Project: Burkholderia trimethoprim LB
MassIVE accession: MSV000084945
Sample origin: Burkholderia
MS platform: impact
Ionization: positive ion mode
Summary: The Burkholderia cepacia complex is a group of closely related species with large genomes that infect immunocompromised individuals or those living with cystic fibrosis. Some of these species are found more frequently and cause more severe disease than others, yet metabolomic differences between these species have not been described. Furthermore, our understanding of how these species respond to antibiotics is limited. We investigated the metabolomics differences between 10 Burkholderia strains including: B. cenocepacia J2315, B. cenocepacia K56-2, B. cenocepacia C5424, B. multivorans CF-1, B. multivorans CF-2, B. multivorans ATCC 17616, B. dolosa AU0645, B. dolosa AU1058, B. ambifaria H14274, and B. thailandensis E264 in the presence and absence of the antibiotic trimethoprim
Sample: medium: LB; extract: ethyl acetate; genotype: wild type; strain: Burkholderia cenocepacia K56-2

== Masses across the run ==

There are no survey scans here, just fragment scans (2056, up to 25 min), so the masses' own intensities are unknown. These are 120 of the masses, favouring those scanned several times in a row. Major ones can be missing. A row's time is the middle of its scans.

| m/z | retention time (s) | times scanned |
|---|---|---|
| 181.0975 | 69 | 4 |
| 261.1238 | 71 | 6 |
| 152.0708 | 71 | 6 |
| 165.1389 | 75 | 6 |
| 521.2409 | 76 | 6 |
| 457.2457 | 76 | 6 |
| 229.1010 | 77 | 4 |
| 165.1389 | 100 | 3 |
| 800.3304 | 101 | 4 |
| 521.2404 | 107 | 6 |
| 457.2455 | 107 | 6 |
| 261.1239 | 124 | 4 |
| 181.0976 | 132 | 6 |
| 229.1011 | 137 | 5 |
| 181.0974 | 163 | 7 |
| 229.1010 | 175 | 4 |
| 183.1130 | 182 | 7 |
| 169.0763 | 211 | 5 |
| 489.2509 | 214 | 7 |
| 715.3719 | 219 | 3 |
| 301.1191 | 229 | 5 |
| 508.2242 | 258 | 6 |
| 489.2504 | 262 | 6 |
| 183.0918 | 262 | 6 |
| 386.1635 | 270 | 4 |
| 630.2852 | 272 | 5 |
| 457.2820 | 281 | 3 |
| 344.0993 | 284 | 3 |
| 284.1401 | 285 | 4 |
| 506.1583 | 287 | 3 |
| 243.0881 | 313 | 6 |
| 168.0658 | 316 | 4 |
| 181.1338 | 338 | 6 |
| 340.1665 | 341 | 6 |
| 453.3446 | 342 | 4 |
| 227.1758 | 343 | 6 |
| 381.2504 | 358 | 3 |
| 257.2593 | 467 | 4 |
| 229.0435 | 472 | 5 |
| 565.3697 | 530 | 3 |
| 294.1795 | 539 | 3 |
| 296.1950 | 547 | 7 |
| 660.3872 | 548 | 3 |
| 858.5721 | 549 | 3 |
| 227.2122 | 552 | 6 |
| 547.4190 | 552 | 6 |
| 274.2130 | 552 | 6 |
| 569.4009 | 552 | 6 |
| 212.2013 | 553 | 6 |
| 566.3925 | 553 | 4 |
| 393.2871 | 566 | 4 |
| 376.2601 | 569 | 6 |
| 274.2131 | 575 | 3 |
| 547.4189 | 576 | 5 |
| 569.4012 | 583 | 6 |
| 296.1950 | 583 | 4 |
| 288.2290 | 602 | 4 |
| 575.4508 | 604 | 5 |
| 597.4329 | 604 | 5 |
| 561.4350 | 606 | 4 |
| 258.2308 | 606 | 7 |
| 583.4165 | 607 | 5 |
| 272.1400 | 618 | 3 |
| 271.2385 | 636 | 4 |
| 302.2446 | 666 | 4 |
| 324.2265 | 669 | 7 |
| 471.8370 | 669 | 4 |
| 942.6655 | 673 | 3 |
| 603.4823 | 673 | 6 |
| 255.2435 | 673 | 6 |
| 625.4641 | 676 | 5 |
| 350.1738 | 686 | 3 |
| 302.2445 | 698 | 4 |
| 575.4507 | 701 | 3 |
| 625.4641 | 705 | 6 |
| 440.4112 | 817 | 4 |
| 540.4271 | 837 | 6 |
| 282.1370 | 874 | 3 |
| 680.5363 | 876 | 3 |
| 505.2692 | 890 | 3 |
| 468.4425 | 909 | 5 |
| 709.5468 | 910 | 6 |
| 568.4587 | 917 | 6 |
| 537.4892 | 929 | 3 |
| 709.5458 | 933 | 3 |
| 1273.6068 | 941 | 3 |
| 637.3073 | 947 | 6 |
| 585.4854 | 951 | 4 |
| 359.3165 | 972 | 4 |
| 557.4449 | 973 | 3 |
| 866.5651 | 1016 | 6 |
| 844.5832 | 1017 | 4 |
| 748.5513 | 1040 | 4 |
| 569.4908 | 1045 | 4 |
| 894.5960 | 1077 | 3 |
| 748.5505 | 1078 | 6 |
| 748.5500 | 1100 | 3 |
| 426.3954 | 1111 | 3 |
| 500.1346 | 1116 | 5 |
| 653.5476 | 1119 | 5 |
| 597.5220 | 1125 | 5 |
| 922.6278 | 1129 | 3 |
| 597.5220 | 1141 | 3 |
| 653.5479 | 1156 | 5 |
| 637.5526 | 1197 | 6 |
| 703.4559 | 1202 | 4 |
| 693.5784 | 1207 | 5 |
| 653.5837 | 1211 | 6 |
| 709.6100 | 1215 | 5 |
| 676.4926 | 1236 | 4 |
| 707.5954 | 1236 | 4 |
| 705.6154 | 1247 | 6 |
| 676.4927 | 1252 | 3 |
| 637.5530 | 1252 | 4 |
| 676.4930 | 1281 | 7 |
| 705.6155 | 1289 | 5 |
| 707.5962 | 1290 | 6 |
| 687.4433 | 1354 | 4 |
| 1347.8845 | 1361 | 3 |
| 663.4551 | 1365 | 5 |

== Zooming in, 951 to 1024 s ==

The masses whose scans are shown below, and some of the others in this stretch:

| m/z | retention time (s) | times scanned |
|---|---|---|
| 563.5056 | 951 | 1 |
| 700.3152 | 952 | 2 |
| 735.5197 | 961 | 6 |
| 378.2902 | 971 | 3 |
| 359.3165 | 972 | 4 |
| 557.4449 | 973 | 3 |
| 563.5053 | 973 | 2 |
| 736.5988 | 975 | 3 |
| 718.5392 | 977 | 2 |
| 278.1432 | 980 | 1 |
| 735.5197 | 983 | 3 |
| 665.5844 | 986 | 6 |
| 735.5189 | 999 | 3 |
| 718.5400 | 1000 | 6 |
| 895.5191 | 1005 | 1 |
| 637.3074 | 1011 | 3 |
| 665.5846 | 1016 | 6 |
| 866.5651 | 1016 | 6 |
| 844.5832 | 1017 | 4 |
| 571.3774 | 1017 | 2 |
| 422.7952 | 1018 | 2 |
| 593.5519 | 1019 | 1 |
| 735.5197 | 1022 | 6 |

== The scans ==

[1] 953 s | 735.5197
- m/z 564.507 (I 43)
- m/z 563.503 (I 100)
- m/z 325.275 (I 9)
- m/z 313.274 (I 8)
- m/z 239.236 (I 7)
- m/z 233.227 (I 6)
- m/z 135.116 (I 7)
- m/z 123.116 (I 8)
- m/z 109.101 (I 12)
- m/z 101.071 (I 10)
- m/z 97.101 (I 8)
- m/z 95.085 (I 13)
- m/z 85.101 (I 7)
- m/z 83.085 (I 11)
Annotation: C39H76O10P+; most likely C39H75O10P as [M+H]+. No structure assigned.
Peak assignments:
  m/z 83.085 C6H11+
  m/z 85.101 C6H13+
  m/z 95.085 C7H11+
  m/z 97.101 C7H13+
  m/z 109.101 C8H13+
  m/z 123.116 C9H15+
  m/z 135.116 C10H15+
  m/z 233.227 C17H29+
  m/z 239.236 C16H31O+
  m/z 313.274 C19H37O3+
  m/z 325.275 C20H37O3+
  m/z 563.503 C36H67O4+

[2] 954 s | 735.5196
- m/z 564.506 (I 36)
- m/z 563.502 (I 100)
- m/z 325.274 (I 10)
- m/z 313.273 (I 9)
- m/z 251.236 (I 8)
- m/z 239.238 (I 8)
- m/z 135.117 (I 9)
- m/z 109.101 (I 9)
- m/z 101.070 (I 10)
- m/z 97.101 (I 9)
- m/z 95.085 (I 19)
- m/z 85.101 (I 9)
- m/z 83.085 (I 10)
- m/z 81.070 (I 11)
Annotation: C39H76O10P+; most likely C39H75O10P as [M+H]+. No structure assigned.
Peak assignments:
  m/z 81.070 C6H9+
  m/z 83.085 C6H11+
  m/z 85.101 C6H13+
  m/z 95.085 C7H11+
  m/z 97.101 C7H13+
  m/z 109.101 C8H13+
  m/z 135.117 C10H15+
  m/z 251.236 C17H31O+
  m/z 313.273 C19H37O3+
  m/z 325.274 C20H37O3+
  m/z 563.502 C36H67O4+

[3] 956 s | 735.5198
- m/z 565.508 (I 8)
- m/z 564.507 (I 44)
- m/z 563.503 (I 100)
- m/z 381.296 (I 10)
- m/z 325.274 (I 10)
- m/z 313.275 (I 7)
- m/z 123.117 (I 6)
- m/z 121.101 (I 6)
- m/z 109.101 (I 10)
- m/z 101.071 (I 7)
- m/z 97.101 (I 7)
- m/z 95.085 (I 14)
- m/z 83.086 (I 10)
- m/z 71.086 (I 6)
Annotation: C39H76O10P+; most likely C39H75O10P as [M+H]+. No structure assigned.
Peak assignments:
  m/z 71.086 C5H11+
  m/z 83.086 C6H11+
  m/z 95.085 C7H11+
  m/z 97.101 C7H13+
  m/z 109.101 C8H13+
  m/z 121.101 C9H13+
  m/z 123.117 C9H15+
  m/z 325.274 C20H37O3+
  m/z 563.503 C36H67O4+

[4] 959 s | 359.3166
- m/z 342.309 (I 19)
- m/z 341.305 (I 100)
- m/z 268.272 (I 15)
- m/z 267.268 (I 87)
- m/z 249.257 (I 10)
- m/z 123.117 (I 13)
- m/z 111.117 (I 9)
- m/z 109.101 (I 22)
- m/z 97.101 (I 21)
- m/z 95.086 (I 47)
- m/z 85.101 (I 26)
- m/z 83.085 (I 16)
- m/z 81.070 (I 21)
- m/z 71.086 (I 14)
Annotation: [M+H]+ of C21H42O4. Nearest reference: MG 18:0; the fit is partial.
Peak assignments:
  m/z 71.086 C5H11+
  m/z 81.070 C6H9+
  m/z 83.085 C6H11+
  m/z 85.101 C6H13+
  m/z 95.086 C7H11+
  m/z 97.101 C7H13+
  m/z 109.101 C8H13+
  m/z 111.117 C8H15+
  m/z 123.117 C9H15+
  m/z 249.257 C18H33+
  m/z 267.268 C18H35O+ (loss of C3H8O3)
  m/z 341.305 C21H41O3+ (loss of H2O)

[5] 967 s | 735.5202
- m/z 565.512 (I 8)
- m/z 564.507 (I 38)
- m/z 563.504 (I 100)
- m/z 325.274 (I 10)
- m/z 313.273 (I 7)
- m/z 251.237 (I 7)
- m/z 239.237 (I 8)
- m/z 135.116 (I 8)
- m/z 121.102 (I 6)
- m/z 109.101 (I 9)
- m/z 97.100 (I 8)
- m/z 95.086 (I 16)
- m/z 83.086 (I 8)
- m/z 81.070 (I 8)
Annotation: C39H76O10P+; most likely C39H75O10P as [M+H]+. No structure assigned.
Peak assignments:
  m/z 81.070 C6H9+
  m/z 83.086 C6H11+
  m/z 95.086 C7H11+
  m/z 97.100 C7H13+
  m/z 109.101 C8H13+
  m/z 121.102 C9H13+
  m/z 135.116 C10H15+
  m/z 239.237 C16H31O+
  m/z 251.237 C17H31O+
  m/z 313.273 C19H37O3+
  m/z 325.274 C20H37O3+
  m/z 563.504 C36H67O4+

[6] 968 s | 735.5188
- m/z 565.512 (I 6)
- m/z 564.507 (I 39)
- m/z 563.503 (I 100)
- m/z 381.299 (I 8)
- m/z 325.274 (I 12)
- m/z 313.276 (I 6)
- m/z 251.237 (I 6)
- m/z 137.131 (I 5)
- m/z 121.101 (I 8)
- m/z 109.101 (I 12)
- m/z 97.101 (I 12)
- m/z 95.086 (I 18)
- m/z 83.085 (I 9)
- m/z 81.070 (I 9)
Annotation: C39H76O10P+; most likely C39H75O10P as [M+H]+. No structure assigned. Class: Glycerophospholipids.
Peak assignments:
  m/z 81.070 C6H9+
  m/z 83.085 C6H11+
  m/z 95.086 C7H11+
  m/z 97.101 C7H13+
  m/z 109.101 C8H13+
  m/z 121.101 C9H13+
  m/z 137.131 C10H17+
  m/z 251.237 C17H31O+
  m/z 325.274 C20H37O3+
  m/z 381.299 C23H41O4+
  m/z 563.503 C36H67O4+

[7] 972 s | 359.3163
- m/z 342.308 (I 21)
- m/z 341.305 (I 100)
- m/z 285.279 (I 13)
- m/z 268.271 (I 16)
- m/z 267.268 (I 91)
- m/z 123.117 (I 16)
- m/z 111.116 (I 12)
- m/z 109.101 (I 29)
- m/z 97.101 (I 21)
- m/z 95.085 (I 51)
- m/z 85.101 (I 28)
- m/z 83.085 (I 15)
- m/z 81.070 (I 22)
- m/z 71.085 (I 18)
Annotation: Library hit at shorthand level: MG 18:0 | C21H42O4 | [M+H]+.
Peak assignments:
  m/z 71.085 C5H11+
  m/z 81.070 C6H9+
  m/z 83.085 C6H11+
  m/z 85.101 C6H13+
  m/z 95.085 C7H11+
  m/z 97.101 C7H13+
  m/z 109.101 C8H13+
  m/z 111.116 C8H15+
  m/z 123.117 C9H15+
  m/z 267.268 C18H35O+ (loss of C3H8O3)
  m/z 285.279 C18H37O2+ (loss of C3H6O2)
  m/z 341.305 C21H41O3+ (loss of H2O)

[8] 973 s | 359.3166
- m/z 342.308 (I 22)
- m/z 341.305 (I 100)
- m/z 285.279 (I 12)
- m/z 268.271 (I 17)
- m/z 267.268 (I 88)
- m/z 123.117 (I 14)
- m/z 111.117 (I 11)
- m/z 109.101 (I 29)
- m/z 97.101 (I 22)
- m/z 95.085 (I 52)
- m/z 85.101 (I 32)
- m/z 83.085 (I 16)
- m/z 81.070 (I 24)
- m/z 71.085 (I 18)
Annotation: MG 18:0, C21H42O4, [M+H]+ (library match).
Peak assignments:
  m/z 71.085 C5H11+
  m/z 81.070 C6H9+
  m/z 83.085 C6H11+
  m/z 85.101 C6H13+
  m/z 95.085 C7H11+
  m/z 97.101 C7H13+
  m/z 109.101 C8H13+
  m/z 111.117 C8H15+
  m/z 123.117 C9H15+
  m/z 267.268 C18H35O+ (loss of C3H8O3)
  m/z 285.279 C18H37O2+ (loss of C3H6O2)
  m/z 341.305 C21H41O3+ (loss of H2O)

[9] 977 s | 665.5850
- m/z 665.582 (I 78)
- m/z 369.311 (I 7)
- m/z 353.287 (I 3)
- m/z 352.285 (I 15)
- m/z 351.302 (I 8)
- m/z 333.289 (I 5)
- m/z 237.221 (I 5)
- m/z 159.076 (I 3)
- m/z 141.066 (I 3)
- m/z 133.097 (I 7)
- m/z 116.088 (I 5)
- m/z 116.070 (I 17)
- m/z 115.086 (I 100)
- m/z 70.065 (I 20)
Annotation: C40H77N2O5+; most likely C40H76N2O5 as [M+H]+. No structure assigned.
Chance of each structure for C40H76N2O5 [M+H]+:
  CCCCCCCCCCCCCC(CC(=O)NC(CCCN)C(=O)O)OC(=O)CCCCCCCCCC1CC1CCCCCC (0.47)
  CCCCCCCCCC=CCCCCCCCC(=O)OC(CCCCCCCC)CCCCCCC(=O)NC(CCCN)C(=O)O (0.12)
  CCCCCCC=CCCCCCCCC(=O)OC(CCCCCCCCCC)CCCCCCCC(=O)NC(CCCN)C(=O)O (0.03)
  not listed (0.38)
Peak assignments:
  m/z 70.065 C4H8N+
  m/z 115.086 C5H11N2O+
  m/z 116.070 C5H10NO2+
  m/z 133.097 C5H13N2O2+
  m/z 237.221 C16H29O+
  m/z 333.289 C21H37N2O+
  m/z 352.285 C21H38NO3+
  m/z 369.311 C21H41N2O3+
  m/z 665.582 precursor

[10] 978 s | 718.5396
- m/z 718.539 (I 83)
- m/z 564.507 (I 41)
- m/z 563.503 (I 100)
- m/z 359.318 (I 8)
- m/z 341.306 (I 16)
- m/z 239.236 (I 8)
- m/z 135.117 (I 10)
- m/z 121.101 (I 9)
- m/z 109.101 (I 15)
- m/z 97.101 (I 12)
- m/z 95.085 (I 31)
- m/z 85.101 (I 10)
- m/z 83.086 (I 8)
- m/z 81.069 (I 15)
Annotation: Ion formula C39H77NO8P+; adduct and structure open.
Peak assignments:
  m/z 81.069 C6H9+
  m/z 83.086 C6H11+
  m/z 85.101 C6H13+
  m/z 95.085 C7H11+
  m/z 97.101 C7H13+
  m/z 109.101 C8H13+
  m/z 121.101 C9H13+
  m/z 135.117 C10H15+
  m/z 239.236 C16H31O+
  m/z 341.306 C21H41O3+
  m/z 563.503 C36H67O4+
  m/z 718.539 precursor

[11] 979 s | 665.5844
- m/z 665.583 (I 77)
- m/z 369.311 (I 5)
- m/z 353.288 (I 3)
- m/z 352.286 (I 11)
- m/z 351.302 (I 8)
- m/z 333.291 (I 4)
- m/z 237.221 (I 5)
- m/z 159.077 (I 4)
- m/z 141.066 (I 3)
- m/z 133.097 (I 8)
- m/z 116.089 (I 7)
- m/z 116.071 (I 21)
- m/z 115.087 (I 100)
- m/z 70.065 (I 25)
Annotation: C40H77N2O5+; most likely C40H76N2O5 as [M+H]+. No structure assigned.
Chance of each structure for C40H76N2O5 [M+H]+:
  CCCCCCCCCCCCCC(CC(=O)NC(CCCN)C(=O)O)OC(=O)CCCCCCCCCC1CC1CCCCCC (0.47)
  CCCCCCCCCC=CCCCCCCCC(=O)OC(CCCCCCCC)CCCCCCC(=O)NC(CCCN)C(=O)O (0.12)
  CCCCCCC=CCCCCCCCC(=O)OC(CCCCCCCCCC)CCCCCCCC(=O)NC(CCCN)C(=O)O (0.03)
  not listed (0.38)
Peak assignments:
  m/z 70.065 C4H8N+
  m/z 115.087 C5H11N2O+
  m/z 116.071 C5H10NO2+
  m/z 133.097 C5H13N2O2+
  m/z 237.221 C16H29O+
  m/z 352.286 C24H36N2+•
  m/z 369.311 C21H41N2O3+
  m/z 665.583 precursor

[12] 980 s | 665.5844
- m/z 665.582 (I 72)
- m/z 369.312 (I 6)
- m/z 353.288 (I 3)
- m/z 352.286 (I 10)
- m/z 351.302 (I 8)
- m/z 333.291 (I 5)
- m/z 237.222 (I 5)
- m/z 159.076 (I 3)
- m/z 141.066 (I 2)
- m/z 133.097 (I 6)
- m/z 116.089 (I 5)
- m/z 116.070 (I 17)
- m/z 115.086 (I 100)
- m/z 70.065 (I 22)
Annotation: C40H77N2O5+; most likely C40H76N2O5 as [M+H]+. No structure assigned. Class: Carboxylic acids and derivatives.
Chance of each structure for C40H76N2O5 [M+H]+:
  CCCCCCCCCCCCCC(CC(=O)NC(CCCN)C(=O)O)OC(=O)CCCCCCCCCC1CC1CCCCCC (0.47)
  CCCCCCCCCC=CCCCCCCCC(=O)OC(CCCCCCCC)CCCCCCC(=O)NC(CCCN)C(=O)O (0.12)
  CCCCCCC=CCCCCCCCC(=O)OC(CCCCCCCCCC)CCCCCCCC(=O)NC(CCCN)C(=O)O (0.03)
  not listed (0.38)
Peak assignments:
  m/z 70.065 C4H8N+
  m/z 115.086 C5H11N2O+
  m/z 116.070 C5H10NO2+
  m/z 133.097 C5H13N2O2+
  m/z 237.222 C16H29O+
  m/z 369.312 C21H41N2O3+
  m/z 665.582 precursor

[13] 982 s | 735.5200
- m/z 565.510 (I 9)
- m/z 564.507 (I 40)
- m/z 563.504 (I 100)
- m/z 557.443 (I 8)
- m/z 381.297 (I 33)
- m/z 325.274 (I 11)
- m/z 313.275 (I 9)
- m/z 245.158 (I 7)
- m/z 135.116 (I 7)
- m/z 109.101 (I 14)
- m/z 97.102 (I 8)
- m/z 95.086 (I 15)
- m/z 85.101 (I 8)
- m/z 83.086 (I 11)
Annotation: C39H76O10P+; most likely C39H75O10P as [M+H]+. No structure assigned.
Peak assignments:
  m/z 83.086 C6H11+
  m/z 85.101 C6H13+
  m/z 95.086 C7H11+
  m/z 97.102 C7H13+
  m/z 109.101 C8H13+
  m/z 135.116 C10H15+
  m/z 313.275 C19H37O3+
  m/z 325.274 C20H37O3+
  m/z 563.504 C36H67O4+

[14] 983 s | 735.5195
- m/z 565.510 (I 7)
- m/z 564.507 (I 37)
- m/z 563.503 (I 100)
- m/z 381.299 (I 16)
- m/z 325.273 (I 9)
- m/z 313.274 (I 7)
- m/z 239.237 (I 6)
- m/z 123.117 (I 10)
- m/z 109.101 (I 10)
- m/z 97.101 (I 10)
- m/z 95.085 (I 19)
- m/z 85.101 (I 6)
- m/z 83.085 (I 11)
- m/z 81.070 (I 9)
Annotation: C39H76O10P+; most likely C39H75O10P as [M+H]+. No structure assigned. Class: Glycerophospholipids.
Peak assignments:
  m/z 81.070 C6H9+
  m/z 83.085 C6H11+
  m/z 85.101 C6H13+
  m/z 95.085 C7H11+
  m/z 97.101 C7H13+
  m/z 109.101 C8H13+
  m/z 123.117 C9H15+
  m/z 239.237 C16H31O+
  m/z 313.274 C19H37O3+
  m/z 325.273 C20H37O3+
  m/z 381.299 C23H41O4+
  m/z 563.503 C36H67O4+

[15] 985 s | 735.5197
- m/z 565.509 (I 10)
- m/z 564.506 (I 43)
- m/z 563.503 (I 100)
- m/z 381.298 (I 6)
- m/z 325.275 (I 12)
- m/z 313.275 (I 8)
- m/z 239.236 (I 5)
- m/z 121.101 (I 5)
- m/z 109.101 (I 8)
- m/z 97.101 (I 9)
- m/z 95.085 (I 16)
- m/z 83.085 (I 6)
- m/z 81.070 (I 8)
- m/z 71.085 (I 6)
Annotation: C39H76O10P+; most likely C39H75O10P as [M+H]+. No structure assigned.
Peak assignments:
  m/z 71.085 C5H11+
  m/z 81.070 C6H9+
  m/z 83.085 C6H11+
  m/z 95.085 C7H11+
  m/z 97.101 C7H13+
  m/z 109.101 C8H13+
  m/z 121.101 C9H13+
  m/z 239.236 C16H31O+
  m/z 381.298 C23H41O4+
  m/z 563.503 C36H67O4+

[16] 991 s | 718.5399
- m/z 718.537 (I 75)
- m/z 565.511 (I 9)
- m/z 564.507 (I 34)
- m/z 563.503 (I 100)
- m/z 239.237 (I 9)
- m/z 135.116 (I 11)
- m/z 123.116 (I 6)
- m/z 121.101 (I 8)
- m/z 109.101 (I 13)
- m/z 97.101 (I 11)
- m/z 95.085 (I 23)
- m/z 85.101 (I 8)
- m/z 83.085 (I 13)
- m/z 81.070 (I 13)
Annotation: Ion formula C39H77NO8P+; adduct and structure open. Class: Glycerophospholipids.
Peak assignments:
  m/z 81.070 C6H9+
  m/z 83.085 C6H11+
  m/z 85.101 C6H13+
  m/z 95.085 C7H11+
  m/z 97.101 C7H13+
  m/z 109.101 C8H13+
  m/z 121.101 C9H13+
  m/z 123.116 C9H15+
  m/z 135.116 C10H15+
  m/z 239.237 C16H31O+
  m/z 563.503 C36H67O4+
  m/z 718.537 precursor

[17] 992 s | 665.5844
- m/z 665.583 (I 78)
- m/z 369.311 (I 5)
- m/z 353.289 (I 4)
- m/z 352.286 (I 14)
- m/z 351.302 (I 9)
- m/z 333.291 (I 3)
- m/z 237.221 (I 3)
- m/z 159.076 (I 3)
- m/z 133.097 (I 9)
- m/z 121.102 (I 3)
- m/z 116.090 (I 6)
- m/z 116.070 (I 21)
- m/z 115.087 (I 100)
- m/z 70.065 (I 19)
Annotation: C40H77N2O5+; most likely C40H76N2O5 as [M+H]+. No structure assigned.
Chance of each structure for C40H76N2O5 [M+H]+:
  CCCCCCCCCCCCCC(CC(=O)NC(CCCN)C(=O)O)OC(=O)CCCCCCCCCC1CC1CCCCCC (0.47)
  CCCCCCCCCC=CCCCCCCCC(=O)OC(CCCCCCCC)CCCCCCC(=O)NC(CCCN)C(=O)O (0.12)
  CCCCCCC=CCCCCCCCC(=O)OC(CCCCCCCCCC)CCCCCCCC(=O)NC(CCCN)C(=O)O (0.03)
  not listed (0.38)
Peak assignments:
  m/z 70.065 C4H8N+
  m/z 115.087 C5H11N2O+
  m/z 116.070 C5H10NO2+
  m/z 133.097 C5H13N2O2+
  m/z 352.286 C24H36N2+•
  m/z 369.311 C21H41N2O3+
  m/z 665.583 precursor

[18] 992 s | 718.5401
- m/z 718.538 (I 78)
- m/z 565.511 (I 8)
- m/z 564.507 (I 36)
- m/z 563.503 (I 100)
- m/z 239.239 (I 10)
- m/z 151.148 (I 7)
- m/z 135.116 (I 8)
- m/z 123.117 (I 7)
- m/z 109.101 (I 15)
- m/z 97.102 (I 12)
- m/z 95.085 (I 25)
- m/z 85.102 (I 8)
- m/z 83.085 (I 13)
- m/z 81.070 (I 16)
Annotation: Ion formula C39H77NO8P+; adduct and structure open. Class: Glycerophospholipids.
Peak assignments:
  m/z 81.070 C6H9+
  m/z 83.085 C6H11+
  m/z 85.102 C6H13+
  m/z 95.085 C7H11+
  m/z 97.102 C7H13+
  m/z 109.101 C8H13+
  m/z 123.117 C9H15+
  m/z 135.116 C10H15+
  m/z 151.148 C11H19+
  m/z 563.503 C36H67O4+
  m/z 718.538 precursor

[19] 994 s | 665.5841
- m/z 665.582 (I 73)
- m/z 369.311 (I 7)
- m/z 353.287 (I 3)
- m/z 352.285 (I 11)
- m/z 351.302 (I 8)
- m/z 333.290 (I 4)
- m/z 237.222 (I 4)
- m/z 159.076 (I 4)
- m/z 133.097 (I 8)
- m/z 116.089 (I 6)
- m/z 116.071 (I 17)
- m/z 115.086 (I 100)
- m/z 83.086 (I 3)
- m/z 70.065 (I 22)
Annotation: C40H77N2O5+; most likely C40H76N2O5 as [M+H]+. No structure assigned. Class: Carboxylic acids and derivatives.
Chance of each structure for C40H76N2O5 [M+H]+:
  CCCCCCCCCCCCCC(CC(=O)NC(CCCN)C(=O)O)OC(=O)CCCCCCCCCC1CC1CCCCCC (0.47)
  CCCCCCCCCC=CCCCCCCCC(=O)OC(CCCCCCCC)CCCCCCC(=O)NC(CCCN)C(=O)O (0.12)
  CCCCCCC=CCCCCCCCC(=O)OC(CCCCCCCCCC)CCCCCCCC(=O)NC(CCCN)C(=O)O (0.03)
  not listed (0.38)
Peak assignments:
  m/z 70.065 C4H8N+
  m/z 115.086 C5H11N2O+
  m/z 116.071 C5H10NO2+
  m/z 133.097 C5H13N2O2+
  m/z 237.222 C16H29O+
  m/z 352.285 C21H38NO3+
  m/z 369.311 C21H41N2O3+
  m/z 665.582 precursor

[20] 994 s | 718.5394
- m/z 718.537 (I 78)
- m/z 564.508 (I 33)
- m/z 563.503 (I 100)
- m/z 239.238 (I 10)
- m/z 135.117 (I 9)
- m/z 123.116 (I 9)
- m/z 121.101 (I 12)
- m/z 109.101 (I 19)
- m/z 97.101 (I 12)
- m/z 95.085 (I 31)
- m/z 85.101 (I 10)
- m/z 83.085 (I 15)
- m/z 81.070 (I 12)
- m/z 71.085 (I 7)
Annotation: Ion formula C39H77NO8P+; adduct and structure open.
Peak assignments:
  m/z 71.085 C5H11+
  m/z 81.070 C6H9+
  m/z 83.085 C6H11+
  m/z 85.101 C6H13+
  m/z 95.085 C7H11+
  m/z 97.101 C7H13+
  m/z 109.101 C8H13+
  m/z 121.101 C9H13+
  m/z 123.116 C9H15+
  m/z 135.117 C10H15+
  m/z 563.503 C36H67O4+
  m/z 718.537 precursor

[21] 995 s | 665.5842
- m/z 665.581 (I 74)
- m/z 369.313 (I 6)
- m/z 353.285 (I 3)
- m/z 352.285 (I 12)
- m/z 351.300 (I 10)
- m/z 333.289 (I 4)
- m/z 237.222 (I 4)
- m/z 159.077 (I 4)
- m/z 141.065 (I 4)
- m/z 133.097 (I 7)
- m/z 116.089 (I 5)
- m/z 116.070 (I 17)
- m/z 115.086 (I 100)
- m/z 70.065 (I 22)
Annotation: C40H77N2O5+; most likely C40H76N2O5 as [M+H]+. No structure assigned.
Chance of each structure for C40H76N2O5 [M+H]+:
  CCCCCCCCCCCCCC(CC(=O)NC(CCCN)C(=O)O)OC(=O)CCCCCCCCCC1CC1CCCCCC (0.47)
  CCCCCCCCCC=CCCCCCCCC(=O)OC(CCCCCCCC)CCCCCCC(=O)NC(CCCN)C(=O)O (0.12)
  CCCCCCC=CCCCCCCCC(=O)OC(CCCCCCCCCC)CCCCCCCC(=O)NC(CCCN)C(=O)O (0.03)
  not listed (0.38)
Peak assignments:
  m/z 70.065 C4H8N+
  m/z 115.086 C5H11N2O+
  m/z 116.070 C5H10NO2+
  m/z 133.097 C5H13N2O2+
  m/z 159.077 C6H11N2O3+
  m/z 351.300 C21H39N2O2+
  m/z 352.285 C21H38NO3+
  m/z 665.581 precursor

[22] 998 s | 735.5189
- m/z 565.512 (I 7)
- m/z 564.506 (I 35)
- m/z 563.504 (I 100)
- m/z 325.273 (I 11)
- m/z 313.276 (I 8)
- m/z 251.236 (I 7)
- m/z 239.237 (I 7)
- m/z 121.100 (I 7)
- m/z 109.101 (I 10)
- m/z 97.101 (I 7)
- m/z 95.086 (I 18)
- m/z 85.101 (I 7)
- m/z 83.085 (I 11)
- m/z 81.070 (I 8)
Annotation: C39H76O10P+; most likely C39H75O10P as [M+H]+. No structure assigned.
Peak assignments:
  m/z 81.070 C6H9+
  m/z 83.085 C6H11+
  m/z 85.101 C6H13+
  m/z 95.086 C7H11+
  m/z 97.101 C7H13+
  m/z 109.101 C8H13+
  m/z 121.100 C9H13+
  m/z 239.237 C16H31O+
  m/z 251.236 C17H31O+
  m/z 325.273 C20H37O3+
  m/z 563.504 C36H67O4+

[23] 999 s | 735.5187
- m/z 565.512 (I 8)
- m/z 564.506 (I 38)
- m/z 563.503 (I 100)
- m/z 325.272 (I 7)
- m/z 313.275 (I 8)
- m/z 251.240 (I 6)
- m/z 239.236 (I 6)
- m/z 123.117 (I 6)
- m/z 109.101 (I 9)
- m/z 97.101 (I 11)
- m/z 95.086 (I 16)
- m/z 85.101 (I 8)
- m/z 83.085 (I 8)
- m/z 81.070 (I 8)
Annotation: C39H76O10P+; most likely C39H75O10P as [M+H]+. No structure assigned. Class: Glycerophospholipids.
Peak assignments:
  m/z 81.070 C6H9+
  m/z 83.085 C6H11+
  m/z 85.101 C6H13+
  m/z 95.086 C7H11+
  m/z 97.101 C7H13+
  m/z 109.101 C8H13+
  m/z 123.117 C9H15+
  m/z 239.236 C16H31O+
  m/z 325.272 C20H37O3+
  m/z 563.503 C36H67O4+

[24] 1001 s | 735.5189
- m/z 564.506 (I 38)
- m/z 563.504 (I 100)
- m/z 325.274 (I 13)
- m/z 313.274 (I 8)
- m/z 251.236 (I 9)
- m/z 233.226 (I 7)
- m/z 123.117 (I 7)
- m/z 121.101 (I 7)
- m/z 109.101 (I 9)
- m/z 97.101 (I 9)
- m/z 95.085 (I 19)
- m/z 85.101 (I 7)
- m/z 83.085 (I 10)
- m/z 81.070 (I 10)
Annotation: C39H76O10P+; most likely C39H75O10P as [M+H]+. No structure assigned. Class: Glycerophospholipids.
Peak assignments:
  m/z 81.070 C6H9+
  m/z 83.085 C6H11+
  m/z 85.101 C6H13+
  m/z 95.085 C7H11+
  m/z 97.101 C7H13+
  m/z 109.101 C8H13+
  m/z 121.101 C9H13+
  m/z 123.117 C9H15+
  m/z 233.226 C17H29+
  m/z 251.236 C17H31O+
  m/z 313.274 C19H37O3+
  m/z 325.274 C20H37O3+
  m/z 563.504 C36H67O4+

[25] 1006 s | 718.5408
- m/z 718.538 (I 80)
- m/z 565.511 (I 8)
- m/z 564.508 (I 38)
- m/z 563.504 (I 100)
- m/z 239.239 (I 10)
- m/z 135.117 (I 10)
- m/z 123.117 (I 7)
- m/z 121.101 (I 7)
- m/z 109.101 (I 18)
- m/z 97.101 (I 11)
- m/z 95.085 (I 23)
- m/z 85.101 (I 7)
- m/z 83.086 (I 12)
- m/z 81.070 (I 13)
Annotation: Ion formula C39H77NO8P+; adduct and structure open. Class: Glycerophospholipids.
Peak assignments:
  m/z 81.070 C6H9+
  m/z 83.086 C6H11+
  m/z 85.101 C6H13+
  m/z 95.085 C7H11+
  m/z 97.101 C7H13+
  m/z 109.101 C8H13+
  m/z 121.101 C9H13+
  m/z 123.117 C9H15+
  m/z 135.117 C10H15+
  m/z 563.504 C36H67O4+
  m/z 718.538 precursor

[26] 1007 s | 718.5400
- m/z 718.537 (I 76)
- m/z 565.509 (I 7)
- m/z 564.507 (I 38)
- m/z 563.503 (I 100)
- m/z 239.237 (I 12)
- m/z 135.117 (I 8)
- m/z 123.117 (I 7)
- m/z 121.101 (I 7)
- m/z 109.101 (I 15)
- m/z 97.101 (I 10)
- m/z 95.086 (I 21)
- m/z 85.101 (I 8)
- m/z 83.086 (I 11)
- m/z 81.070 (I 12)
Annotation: Ion formula C39H77NO8P+; adduct and structure open.
Peak assignments:
  m/z 81.070 C6H9+
  m/z 83.086 C6H11+
  m/z 85.101 C6H13+
  m/z 95.086 C7H11+
  m/z 97.101 C7H13+
  m/z 109.101 C8H13+
  m/z 121.101 C9H13+
  m/z 123.117 C9H15+
  m/z 135.117 C10H15+
  m/z 239.237 C16H31O+
  m/z 563.503 C36H67O4+
  m/z 718.537 precursor

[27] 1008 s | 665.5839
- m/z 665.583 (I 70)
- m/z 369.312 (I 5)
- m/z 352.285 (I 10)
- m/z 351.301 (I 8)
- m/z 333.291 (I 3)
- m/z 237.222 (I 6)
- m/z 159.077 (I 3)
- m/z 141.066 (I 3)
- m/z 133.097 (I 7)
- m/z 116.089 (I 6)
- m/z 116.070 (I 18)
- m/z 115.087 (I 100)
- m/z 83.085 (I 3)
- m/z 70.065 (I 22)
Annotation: C40H77N2O5+; most likely C40H76N2O5 as [M+H]+. No structure assigned. Class: Carboxylic acids and derivatives.
Chance of each structure for C40H76N2O5 [M+H]+:
  CCCCCCCCCCCCCC(CC(=O)NC(CCCN)C(=O)O)OC(=O)CCCCCCCCCC1CC1CCCCCC (0.47)
  CCCCCCCCCC=CCCCCCCCC(=O)OC(CCCCCCCC)CCCCCCC(=O)NC(CCCN)C(=O)O (0.12)
  CCCCCCC=CCCCCCCCC(=O)OC(CCCCCCCCCC)CCCCCCCC(=O)NC(CCCN)C(=O)O (0.03)
  not listed (0.38)
Peak assignments:
  m/z 70.065 C4H8N+
  m/z 115.087 C5H11N2O+
  m/z 116.070 C5H10NO2+
  m/z 133.097 C5H13N2O2+
  m/z 351.301 C21H39N2O2+
  m/z 352.285 C21H38NO3+
  m/z 369.312 C21H41N2O3+
  m/z 665.583 precursor

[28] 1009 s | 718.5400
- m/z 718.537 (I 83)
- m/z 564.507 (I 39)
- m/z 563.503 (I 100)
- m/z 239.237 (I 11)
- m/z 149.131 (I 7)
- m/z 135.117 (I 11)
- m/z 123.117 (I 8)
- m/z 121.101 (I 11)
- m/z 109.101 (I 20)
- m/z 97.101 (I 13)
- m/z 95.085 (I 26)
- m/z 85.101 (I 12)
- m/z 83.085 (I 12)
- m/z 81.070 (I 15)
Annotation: Ion formula C39H77NO8P+; adduct and structure open.
Peak assignments:
  m/z 81.070 C6H9+
  m/z 83.085 C6H11+
  m/z 85.101 C6H13+
  m/z 95.085 C7H11+
  m/z 97.101 C7H13+
  m/z 109.101 C8H13+
  m/z 121.101 C9H13+
  m/z 123.117 C9H15+
  m/z 135.117 C10H15+
  m/z 149.131 C11H17+
  m/z 239.237 C16H31O+
  m/z 563.503 C36H67O4+
  m/z 718.537 precursor

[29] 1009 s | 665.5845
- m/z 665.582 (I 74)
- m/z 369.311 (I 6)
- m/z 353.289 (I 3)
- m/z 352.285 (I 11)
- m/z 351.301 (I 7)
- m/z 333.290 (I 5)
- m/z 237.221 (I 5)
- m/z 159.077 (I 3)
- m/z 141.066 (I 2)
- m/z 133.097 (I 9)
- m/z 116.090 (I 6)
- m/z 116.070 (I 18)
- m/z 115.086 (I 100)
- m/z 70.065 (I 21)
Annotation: C40H77N2O5+; most likely C40H76N2O5 as [M+H]+. No structure assigned. Class: Carboxylic acids and derivatives.
Chance of each structure for C40H76N2O5 [M+H]+:
  CCCCCCCCCCCCCC(CC(=O)NC(CCCN)C(=O)O)OC(=O)CCCCCCCCCC1CC1CCCCCC (0.47)
  CCCCCCCCCC=CCCCCCCCC(=O)OC(CCCCCCCC)CCCCCCC(=O)NC(CCCN)C(=O)O (0.12)
  CCCCCCC=CCCCCCCCC(=O)OC(CCCCCCCCCC)CCCCCCCC(=O)NC(CCCN)C(=O)O (0.03)
  not listed (0.38)
Peak assignments:
  m/z 70.065 C4H8N+
  m/z 115.086 C5H11N2O+
  m/z 116.070 C5H10NO2+
  m/z 133.097 C5H13N2O2+
  m/z 237.221 C16H29O+
  m/z 333.290 C21H37N2O+
  m/z 351.301 C21H39N2O2+
  m/z 352.285 C21H38NO3+
  m/z 369.311 C21H41N2O3+
  m/z 665.582 precursor

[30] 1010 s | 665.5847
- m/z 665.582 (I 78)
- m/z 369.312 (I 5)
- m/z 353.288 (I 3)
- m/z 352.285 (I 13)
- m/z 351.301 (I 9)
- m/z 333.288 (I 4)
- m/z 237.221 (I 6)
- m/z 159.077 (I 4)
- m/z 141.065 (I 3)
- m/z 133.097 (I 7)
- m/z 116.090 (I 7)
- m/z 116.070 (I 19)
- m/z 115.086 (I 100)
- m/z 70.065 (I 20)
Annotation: C40H77N2O5+; most likely C40H76N2O5 as [M+H]+. No structure assigned.
Chance of each structure for C40H76N2O5 [M+H]+:
  CCCCCCCCCCCCCC(CC(=O)NC(CCCN)C(=O)O)OC(=O)CCCCCCCCCC1CC1CCCCCC (0.47)
  CCCCCCCCCC=CCCCCCCCC(=O)OC(CCCCCCCC)CCCCCCC(=O)NC(CCCN)C(=O)O (0.12)
  CCCCCCC=CCCCCCCCC(=O)OC(CCCCCCCCCC)CCCCCCCC(=O)NC(CCCN)C(=O)O (0.03)
  not listed (0.38)
Peak assignments:
  m/z 70.065 C4H8N+
  m/z 115.086 C5H11N2O+
  m/z 116.070 C5H10NO2+
  m/z 133.097 C5H13N2O2+
  m/z 237.221 C16H29O+
  m/z 333.288 C21H37N2O+
  m/z 351.301 C21H39N2O2+
  m/z 352.285 C21H38NO3+
  m/z 665.582 precursor

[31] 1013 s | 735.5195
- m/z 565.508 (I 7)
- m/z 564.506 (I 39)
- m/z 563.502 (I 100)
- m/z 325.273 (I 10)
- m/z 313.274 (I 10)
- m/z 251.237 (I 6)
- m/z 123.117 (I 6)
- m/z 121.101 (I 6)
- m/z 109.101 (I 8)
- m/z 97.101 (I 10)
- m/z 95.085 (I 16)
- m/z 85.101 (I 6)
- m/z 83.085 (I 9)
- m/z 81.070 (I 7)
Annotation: C39H76O10P+; most likely C39H75O10P as [M+H]+. No structure assigned.
Peak assignments:
  m/z 81.070 C6H9+
  m/z 83.085 C6H11+
  m/z 85.101 C6H13+
  m/z 95.085 C7H11+
  m/z 97.101 C7H13+
  m/z 109.101 C8H13+
  m/z 121.101 C9H13+
  m/z 123.117 C9H15+
  m/z 251.237 C17H31O+
  m/z 313.274 C19H37O3+
  m/z 325.273 C20H37O3+
  m/z 563.502 C36H67O4+

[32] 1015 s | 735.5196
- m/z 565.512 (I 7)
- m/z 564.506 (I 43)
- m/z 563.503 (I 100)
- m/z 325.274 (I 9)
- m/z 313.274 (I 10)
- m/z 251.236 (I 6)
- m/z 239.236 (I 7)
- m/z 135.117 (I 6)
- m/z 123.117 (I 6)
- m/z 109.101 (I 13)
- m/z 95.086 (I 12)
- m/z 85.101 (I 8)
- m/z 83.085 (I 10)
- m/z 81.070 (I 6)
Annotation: C39H76O10P+; most likely C39H75O10P as [M+H]+. No structure assigned. Class: Glycerophospholipids.
Peak assignments:
  m/z 81.070 C6H9+
  m/z 83.085 C6H11+
  m/z 85.101 C6H13+
  m/z 95.086 C7H11+
  m/z 109.101 C8H13+
  m/z 123.117 C9H15+
  m/z 135.117 C10H15+
  m/z 239.236 C16H31O+
  m/z 251.236 C17H31O+
  m/z 313.274 C19H37O3+
  m/z 325.274 C20H37O3+
  m/z 563.503 C36H67O4+

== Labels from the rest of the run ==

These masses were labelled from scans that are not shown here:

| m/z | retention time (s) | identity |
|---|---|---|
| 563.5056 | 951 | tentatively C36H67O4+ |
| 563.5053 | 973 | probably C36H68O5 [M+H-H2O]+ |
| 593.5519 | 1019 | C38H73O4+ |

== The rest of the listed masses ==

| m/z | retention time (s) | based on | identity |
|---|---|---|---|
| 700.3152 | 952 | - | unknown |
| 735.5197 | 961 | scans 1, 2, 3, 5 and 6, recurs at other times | probably C39H75O10P [M+H]+ (perhaps background, or a peak's tail) |
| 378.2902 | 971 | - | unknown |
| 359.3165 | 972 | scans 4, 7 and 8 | putatively MG 18:0, C21H42O4 [M+H]+ |
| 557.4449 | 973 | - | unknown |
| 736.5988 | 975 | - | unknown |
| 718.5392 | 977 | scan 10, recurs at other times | C39H77NO8P+ (perhaps background, or a peak's tail) |
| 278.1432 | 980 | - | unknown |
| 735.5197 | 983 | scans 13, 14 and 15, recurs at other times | probably C39H75O10P [M+H]+ (perhaps background, or a peak's tail) |
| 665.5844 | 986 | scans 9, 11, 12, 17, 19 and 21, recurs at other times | probably C40H76N2O5 [M+H]+ (perhaps background, or a peak's tail) |
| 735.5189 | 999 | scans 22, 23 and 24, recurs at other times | probably C39H75O10P [M+H]+ (perhaps background, or a peak's tail) |
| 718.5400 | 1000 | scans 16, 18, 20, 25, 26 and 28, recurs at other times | C39H77NO8P+ (perhaps background, or a peak's tail) |
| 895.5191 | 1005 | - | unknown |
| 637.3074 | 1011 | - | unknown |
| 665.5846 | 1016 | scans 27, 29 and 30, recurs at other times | probably C40H76N2O5 [M+H]+ (perhaps background, or a peak's tail) |
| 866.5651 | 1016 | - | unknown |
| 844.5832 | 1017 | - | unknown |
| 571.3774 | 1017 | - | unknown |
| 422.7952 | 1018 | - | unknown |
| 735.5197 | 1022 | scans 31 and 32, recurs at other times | probably C39H75O10P [M+H]+ (perhaps background, or a peak's tail) |